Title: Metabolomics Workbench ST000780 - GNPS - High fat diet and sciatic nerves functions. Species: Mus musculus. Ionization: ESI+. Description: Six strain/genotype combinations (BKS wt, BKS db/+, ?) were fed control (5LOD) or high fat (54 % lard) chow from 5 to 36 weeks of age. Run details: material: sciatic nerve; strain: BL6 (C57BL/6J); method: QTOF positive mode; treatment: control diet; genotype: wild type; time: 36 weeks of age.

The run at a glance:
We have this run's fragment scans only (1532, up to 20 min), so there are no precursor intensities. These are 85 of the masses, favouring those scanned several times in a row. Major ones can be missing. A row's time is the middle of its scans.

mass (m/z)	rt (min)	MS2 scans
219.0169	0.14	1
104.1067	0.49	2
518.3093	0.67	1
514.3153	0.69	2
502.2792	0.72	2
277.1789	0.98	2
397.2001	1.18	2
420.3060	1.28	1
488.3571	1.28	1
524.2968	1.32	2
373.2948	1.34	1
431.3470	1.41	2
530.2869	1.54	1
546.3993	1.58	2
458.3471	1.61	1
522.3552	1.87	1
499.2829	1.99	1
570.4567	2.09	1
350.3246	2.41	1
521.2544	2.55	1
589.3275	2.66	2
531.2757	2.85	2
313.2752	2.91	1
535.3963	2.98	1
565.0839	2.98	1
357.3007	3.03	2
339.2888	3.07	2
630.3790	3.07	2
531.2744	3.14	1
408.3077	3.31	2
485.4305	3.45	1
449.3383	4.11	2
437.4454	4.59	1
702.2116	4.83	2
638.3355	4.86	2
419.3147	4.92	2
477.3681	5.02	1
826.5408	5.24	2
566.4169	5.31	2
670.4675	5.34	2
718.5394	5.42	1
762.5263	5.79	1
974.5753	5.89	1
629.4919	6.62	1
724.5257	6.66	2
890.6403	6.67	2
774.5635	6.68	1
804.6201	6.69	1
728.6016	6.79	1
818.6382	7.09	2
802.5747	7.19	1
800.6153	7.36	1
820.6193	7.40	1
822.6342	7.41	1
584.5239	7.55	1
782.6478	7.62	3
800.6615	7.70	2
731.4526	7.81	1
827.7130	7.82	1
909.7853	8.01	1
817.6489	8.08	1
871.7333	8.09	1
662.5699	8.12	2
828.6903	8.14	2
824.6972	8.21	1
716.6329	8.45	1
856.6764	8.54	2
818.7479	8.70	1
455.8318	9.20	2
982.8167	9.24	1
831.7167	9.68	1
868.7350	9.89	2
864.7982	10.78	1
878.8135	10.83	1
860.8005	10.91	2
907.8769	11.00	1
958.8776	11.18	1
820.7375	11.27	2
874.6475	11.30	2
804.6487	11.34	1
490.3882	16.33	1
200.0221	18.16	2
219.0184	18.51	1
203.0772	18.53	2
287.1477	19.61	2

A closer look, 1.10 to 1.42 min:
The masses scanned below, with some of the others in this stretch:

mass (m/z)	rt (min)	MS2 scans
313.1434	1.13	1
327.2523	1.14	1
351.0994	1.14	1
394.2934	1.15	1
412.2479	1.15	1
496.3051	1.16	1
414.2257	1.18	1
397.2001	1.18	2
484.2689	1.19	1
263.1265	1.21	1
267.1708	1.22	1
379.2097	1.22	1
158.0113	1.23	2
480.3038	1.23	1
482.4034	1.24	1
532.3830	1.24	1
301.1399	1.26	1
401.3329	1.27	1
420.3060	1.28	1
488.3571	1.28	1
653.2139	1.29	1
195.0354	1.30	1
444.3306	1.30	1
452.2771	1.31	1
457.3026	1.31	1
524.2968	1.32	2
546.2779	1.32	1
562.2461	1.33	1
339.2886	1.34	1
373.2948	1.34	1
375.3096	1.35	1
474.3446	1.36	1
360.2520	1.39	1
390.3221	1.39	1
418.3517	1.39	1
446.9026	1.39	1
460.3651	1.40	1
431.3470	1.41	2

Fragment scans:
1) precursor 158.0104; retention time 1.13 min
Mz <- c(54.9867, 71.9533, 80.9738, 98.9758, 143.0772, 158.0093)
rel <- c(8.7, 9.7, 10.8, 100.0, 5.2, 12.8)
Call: Reads as inorganic or metal-containing ion.

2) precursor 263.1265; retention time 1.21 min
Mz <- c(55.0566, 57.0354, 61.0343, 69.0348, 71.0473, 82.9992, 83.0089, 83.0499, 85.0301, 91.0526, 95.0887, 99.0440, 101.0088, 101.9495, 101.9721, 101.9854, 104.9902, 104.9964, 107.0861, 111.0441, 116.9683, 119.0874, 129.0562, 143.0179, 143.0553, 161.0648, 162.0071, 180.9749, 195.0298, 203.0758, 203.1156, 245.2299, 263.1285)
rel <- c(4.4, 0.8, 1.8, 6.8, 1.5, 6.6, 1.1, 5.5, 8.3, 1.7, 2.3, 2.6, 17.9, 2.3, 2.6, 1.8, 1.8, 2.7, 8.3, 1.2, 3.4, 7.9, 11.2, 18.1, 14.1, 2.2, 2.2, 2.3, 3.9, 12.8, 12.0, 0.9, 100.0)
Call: Tentative composition C15H19O4+. This scan alone may not settle the call.

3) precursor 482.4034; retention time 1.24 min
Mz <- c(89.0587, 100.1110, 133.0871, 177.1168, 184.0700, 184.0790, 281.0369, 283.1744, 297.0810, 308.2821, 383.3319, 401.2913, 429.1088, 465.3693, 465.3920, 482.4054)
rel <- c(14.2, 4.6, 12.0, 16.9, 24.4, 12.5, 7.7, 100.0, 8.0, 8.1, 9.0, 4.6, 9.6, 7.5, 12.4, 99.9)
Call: Likely formula C25H52O7 ([M+NH4]+, ion C25H56NO7+). This scan alone may not settle the call.
Peak formulas, by exact mass: 283.1744 C12H27O7+; 482.4054 precursor
Structure candidates for C25H52O7 [M+NH4]+, most likely first: CCCCCCCCCCCCCOCCOCCOCCOCCOCCOCCO: 0.18; CCCCCCCCCCCC(C)OCCOCCOCCOCCOCCOCCO (in silico): 0.08; not listed: 0.74

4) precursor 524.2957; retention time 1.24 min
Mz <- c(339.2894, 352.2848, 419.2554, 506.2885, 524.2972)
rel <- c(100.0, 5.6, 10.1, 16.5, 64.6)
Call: Tentatively the lipid LPS 18:1 (C24H46NO9P, [M+H]+).
Peak formulas, by exact mass: 339.2894 C21H39O3+; 352.2848 C21H38NO3+; 419.2554 C21H40O6P+; 506.2885 C24H45NO8P+ (H2O lost); 524.2972 precursor

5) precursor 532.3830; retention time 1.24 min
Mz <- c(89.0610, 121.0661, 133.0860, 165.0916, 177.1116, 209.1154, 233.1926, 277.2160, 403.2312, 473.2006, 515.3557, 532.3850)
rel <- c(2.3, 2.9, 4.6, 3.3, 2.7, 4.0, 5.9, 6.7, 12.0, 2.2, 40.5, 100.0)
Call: [M+NH4]+ of C28H50O8, probably CC(C)(C)CC(C)(C)c1ccc(OCCOCCOCCOCCOCCOCCOCCO)cc1. Class: Benzene and substituted derivatives.
Peak formulas, by exact mass: 121.0661 C8H9O+; 165.0916 C10H13O2+; 277.2160 C18H29O2+ (piece *CCOCCOc1ccc(C(C)(C)CC(C)(C)C)cc1); 403.2312 C20H35O8+ (piece *c1ccc(OCCOCCOCCOCCOCCOCCOCCO)cc1); 515.3557 C28H51O8+ (NH3 lost); 532.3850 precursor
Structure candidates for C28H50O8 [M+NH4]+, most likely first: CC(C)(C)CC(C)(C)c1ccc(OCCOCCOCCOCCOCCOCCOCCO)cc1: 0.74; CCCCCC(C)(C)c1ccc(OCCOCCOCCOCCOCCOCCOCCO)cc1: 0.04; not listed: 0.22

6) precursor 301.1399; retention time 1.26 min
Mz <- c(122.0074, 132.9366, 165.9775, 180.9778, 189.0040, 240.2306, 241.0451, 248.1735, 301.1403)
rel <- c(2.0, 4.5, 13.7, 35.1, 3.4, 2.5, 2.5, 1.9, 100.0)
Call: Tentative composition C16H22NaO4+.

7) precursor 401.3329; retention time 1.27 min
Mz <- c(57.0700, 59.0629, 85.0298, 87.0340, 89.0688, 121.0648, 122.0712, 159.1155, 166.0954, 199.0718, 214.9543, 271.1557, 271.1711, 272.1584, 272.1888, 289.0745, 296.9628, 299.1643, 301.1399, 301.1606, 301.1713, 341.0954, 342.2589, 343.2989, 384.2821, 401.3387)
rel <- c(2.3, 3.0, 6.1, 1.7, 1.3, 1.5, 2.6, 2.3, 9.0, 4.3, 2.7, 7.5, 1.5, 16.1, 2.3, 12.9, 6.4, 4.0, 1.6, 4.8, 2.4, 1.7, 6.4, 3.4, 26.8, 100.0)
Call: Precursor loses C3H9N to 342.2589. Fragments with one fitting formula: 57.0700 C4H9+.

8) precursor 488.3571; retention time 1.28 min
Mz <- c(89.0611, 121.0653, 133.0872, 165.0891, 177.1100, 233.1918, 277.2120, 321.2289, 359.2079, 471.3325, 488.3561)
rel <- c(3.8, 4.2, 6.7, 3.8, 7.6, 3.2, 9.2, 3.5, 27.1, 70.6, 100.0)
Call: [M+NH4]+ of C26H46O7, probably CC(C)(C)CC(C)(C)c1ccc(OCCOCCOCCOCCOCCOCCO)cc1. Class: Benzene and substituted derivatives.
Peak formulas, by exact mass: 121.0653 C8H9O+; 233.1918 C16H25O+ (piece *CCOc1ccc(C(C)(C)CC(C)(C)C)cc1); 321.2289 C16H33O6+; 359.2079 C18H31O7+ (piece *c1ccc(OCCOCCOCCOCCOCCOCCO)cc1); 471.3325 C26H47O7+ (NH3 lost); 488.3561 precursor
Structure candidates for C26H46O7 [M+NH4]+, most likely first: CC(C)(C)CC(C)(C)c1ccc(OCCOCCOCCOCCOCCOCCO)cc1: 0.78; not listed: 0.22

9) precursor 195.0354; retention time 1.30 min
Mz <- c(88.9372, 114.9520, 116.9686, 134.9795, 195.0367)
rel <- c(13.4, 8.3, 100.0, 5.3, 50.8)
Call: Reads as inorganic or metal-containing ion.

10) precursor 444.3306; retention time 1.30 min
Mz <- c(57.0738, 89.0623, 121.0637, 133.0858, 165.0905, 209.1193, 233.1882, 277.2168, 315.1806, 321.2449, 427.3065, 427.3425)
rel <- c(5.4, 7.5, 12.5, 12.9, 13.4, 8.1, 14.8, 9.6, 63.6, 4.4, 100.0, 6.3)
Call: [M+NH4]+ of C24H42O6, probably CC(C)(C)CC(C)(C)c1ccc(OCCOCCOCCOCCOCCO)cc1. Class: Benzene and substituted derivatives. This scan alone may not settle the call.
Peak formulas, by exact mass: 121.0637 C8H9O+; 165.0905 C10H13O2+; 315.1806 C16H27O6+ (piece *c1ccc(OCCOCCOCCOCCOCCO)cc1); 427.3065 C24H43O6+ (NH3 lost)
Structure candidates for C24H42O6 [M+NH4]+, most likely first: CC(C)(C)CC(C)(C)c1ccc(OCCOCCOCCOCCOCCO)cc1: 0.71; not listed: 0.29

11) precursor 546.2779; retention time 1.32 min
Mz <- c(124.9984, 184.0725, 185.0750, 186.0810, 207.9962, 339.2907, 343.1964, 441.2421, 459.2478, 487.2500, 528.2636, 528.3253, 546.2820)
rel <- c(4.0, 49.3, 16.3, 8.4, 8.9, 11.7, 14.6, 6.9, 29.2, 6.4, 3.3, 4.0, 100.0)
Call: Elutes with scan 4, and the two masses fit one molecule, C24H46NO9P, as [M+H]+ there and [M+Na]+ here. That would make the ion C24H46NNaO9P+.
Peak formulas, by exact mass: 339.2907 C21H39O3+; 441.2421 C23H38O6P+; 546.2820 precursor

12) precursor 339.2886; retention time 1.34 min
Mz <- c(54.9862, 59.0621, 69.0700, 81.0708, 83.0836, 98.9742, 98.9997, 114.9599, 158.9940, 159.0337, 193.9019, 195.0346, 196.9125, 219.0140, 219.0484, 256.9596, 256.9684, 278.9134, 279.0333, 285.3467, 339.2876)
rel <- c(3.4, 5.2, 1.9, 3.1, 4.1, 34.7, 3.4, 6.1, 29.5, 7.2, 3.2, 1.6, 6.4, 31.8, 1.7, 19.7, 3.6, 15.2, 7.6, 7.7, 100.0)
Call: Tentative composition C21H39O3+. This ion alone may not settle the call.

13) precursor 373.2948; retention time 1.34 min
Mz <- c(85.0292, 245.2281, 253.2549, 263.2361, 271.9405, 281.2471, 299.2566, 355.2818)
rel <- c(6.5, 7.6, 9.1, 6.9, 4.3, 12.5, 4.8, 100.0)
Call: Tentative composition C21H41O5+. This ion alone may not settle the call.

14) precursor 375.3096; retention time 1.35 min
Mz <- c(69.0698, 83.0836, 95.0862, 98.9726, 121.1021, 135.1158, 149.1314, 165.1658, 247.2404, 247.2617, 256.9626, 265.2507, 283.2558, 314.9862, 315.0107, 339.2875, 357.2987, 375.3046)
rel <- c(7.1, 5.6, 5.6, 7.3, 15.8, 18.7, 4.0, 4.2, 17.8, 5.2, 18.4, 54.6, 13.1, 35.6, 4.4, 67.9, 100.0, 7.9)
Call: Tentatively the lipid MG 18:0;O (C21H42O5, [M+H]+).
Peak formulas, by exact mass: 69.0698 C5H9+; 95.0862 C7H11+; 121.1021 C9H13+; 135.1158 C10H15+; 149.1314 C11H17+; 247.2404 C18H31+; 339.2875 C21H39O3+ (2 H2O lost); 357.2987 C21H41O4+ (H2O lost)

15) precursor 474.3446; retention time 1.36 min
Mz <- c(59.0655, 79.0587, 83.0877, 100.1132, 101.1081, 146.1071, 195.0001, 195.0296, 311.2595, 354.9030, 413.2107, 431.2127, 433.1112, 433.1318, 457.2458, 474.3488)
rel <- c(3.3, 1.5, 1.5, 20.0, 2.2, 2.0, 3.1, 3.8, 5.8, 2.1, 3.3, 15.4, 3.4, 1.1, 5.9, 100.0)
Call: Fragments with one fitting formula: 101.1081 C5H13N2+, 100.1132 C6H14N+.

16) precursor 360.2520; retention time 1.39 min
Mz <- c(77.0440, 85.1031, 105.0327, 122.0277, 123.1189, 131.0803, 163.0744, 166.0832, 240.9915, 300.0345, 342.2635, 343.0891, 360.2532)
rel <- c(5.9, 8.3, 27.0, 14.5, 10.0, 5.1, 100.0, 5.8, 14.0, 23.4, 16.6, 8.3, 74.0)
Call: Ion formula C22H34NO3+; adduct and structure open.
Peak formulas, by exact mass: 105.0327 C7H5O+; 163.0744 C10H11O2+; 360.2532 precursor

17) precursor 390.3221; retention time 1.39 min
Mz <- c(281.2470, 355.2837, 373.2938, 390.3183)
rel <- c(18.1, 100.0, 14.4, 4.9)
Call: Likely formula C21H40O5 ([M+NH4]+, ion C21H44NO5+). Class: Glycerolipids.
Peak formulas, by exact mass: 281.2470 C18H33O2+; 355.2837 C21H39O4+ (H2O + NH3 lost); 373.2938 C21H41O5+ (NH3 lost); 390.3183 precursor

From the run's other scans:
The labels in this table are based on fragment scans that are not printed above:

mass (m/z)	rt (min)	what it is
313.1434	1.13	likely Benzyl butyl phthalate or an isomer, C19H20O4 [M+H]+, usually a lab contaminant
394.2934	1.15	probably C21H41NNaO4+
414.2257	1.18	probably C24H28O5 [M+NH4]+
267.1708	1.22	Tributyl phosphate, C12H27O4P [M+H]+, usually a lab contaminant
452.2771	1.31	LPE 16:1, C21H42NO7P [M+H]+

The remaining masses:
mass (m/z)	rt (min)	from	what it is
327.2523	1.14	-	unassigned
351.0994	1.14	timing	probably [M+K]+ of the molecule that gives 313.1434 (likely Benzyl butyl phthalate or an isomer), usually a lab contaminant
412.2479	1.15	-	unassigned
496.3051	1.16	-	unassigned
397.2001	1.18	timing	probably [M+H]+ of the molecule that gives 414.2257 (C24H28O5)
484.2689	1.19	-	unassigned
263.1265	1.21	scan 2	tentatively C15H19O4+
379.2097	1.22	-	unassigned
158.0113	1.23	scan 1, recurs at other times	probably an inorganic or metal-containing ion (perhaps background, or a peak's tail)
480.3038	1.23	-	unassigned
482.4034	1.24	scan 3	probably C25H52O7 [M+NH4]+
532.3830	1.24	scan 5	likely CC(C)(C)CC(C)(C)c1ccc(OCCOCCOCCOCCOCCOCCOCCO)cc1, C28H50O8 [M+NH4]+, usually a lab contaminant
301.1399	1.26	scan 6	tentatively C16H22NaO4+
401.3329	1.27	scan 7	unassigned
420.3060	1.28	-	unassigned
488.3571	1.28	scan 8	likely CC(C)(C)CC(C)(C)c1ccc(OCCOCCOCCOCCOCCOCCO)cc1, C26H46O7 [M+NH4]+, usually a lab contaminant
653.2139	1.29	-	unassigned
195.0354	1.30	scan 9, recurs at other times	probably an inorganic or metal-containing ion (perhaps background, or a peak's tail)
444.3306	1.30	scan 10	likely CC(C)(C)CC(C)(C)c1ccc(OCCOCCOCCOCCOCCO)cc1, C24H42O6 [M+NH4]+, usually a lab contaminant
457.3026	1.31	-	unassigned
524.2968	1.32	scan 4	tentatively LPS 18:1, C24H46NO9P [M+H]+
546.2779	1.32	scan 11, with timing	probably [M+Na]+ of the molecule that gives 524.2968 (tentatively LPS 18:1)
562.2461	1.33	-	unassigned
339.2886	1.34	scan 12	tentatively C21H39O3+
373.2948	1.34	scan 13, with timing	probably [M+H]+ of the molecule that gives 390.3221 (C21H40O5)
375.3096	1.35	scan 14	tentatively MG 18:0;O, C21H42O5 [M+H]+
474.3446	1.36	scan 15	unassigned
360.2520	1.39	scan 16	C22H34NO3+
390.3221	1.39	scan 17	probably C21H40O5 [M+NH4]+
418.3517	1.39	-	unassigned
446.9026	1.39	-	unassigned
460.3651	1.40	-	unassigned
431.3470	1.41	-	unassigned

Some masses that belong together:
- At 1.13 min, 2 masses probably come from one molecule, likely Benzyl butyl phthalate or an isomer (C19H20O4), usually a lab contaminant: 313.1434 [M+H]+ and 351.0994 [M+K]+.
- At 1.18 min, 2 masses probably come from one molecule, C24H28O5: 414.2257 [M+NH4]+ and 397.2001 [M+H]+.
- At 1.32 min, 2 masses probably come from one molecule, tentatively LPS 18:1 (C24H46NO9P): 524.2968 [M+H]+ and 546.2779 [M+Na]+.
- At 1.39 min, 2 masses probably come from one molecule, C21H40O5: 390.3221 [M+NH4]+ and 373.2948 [M+H]+.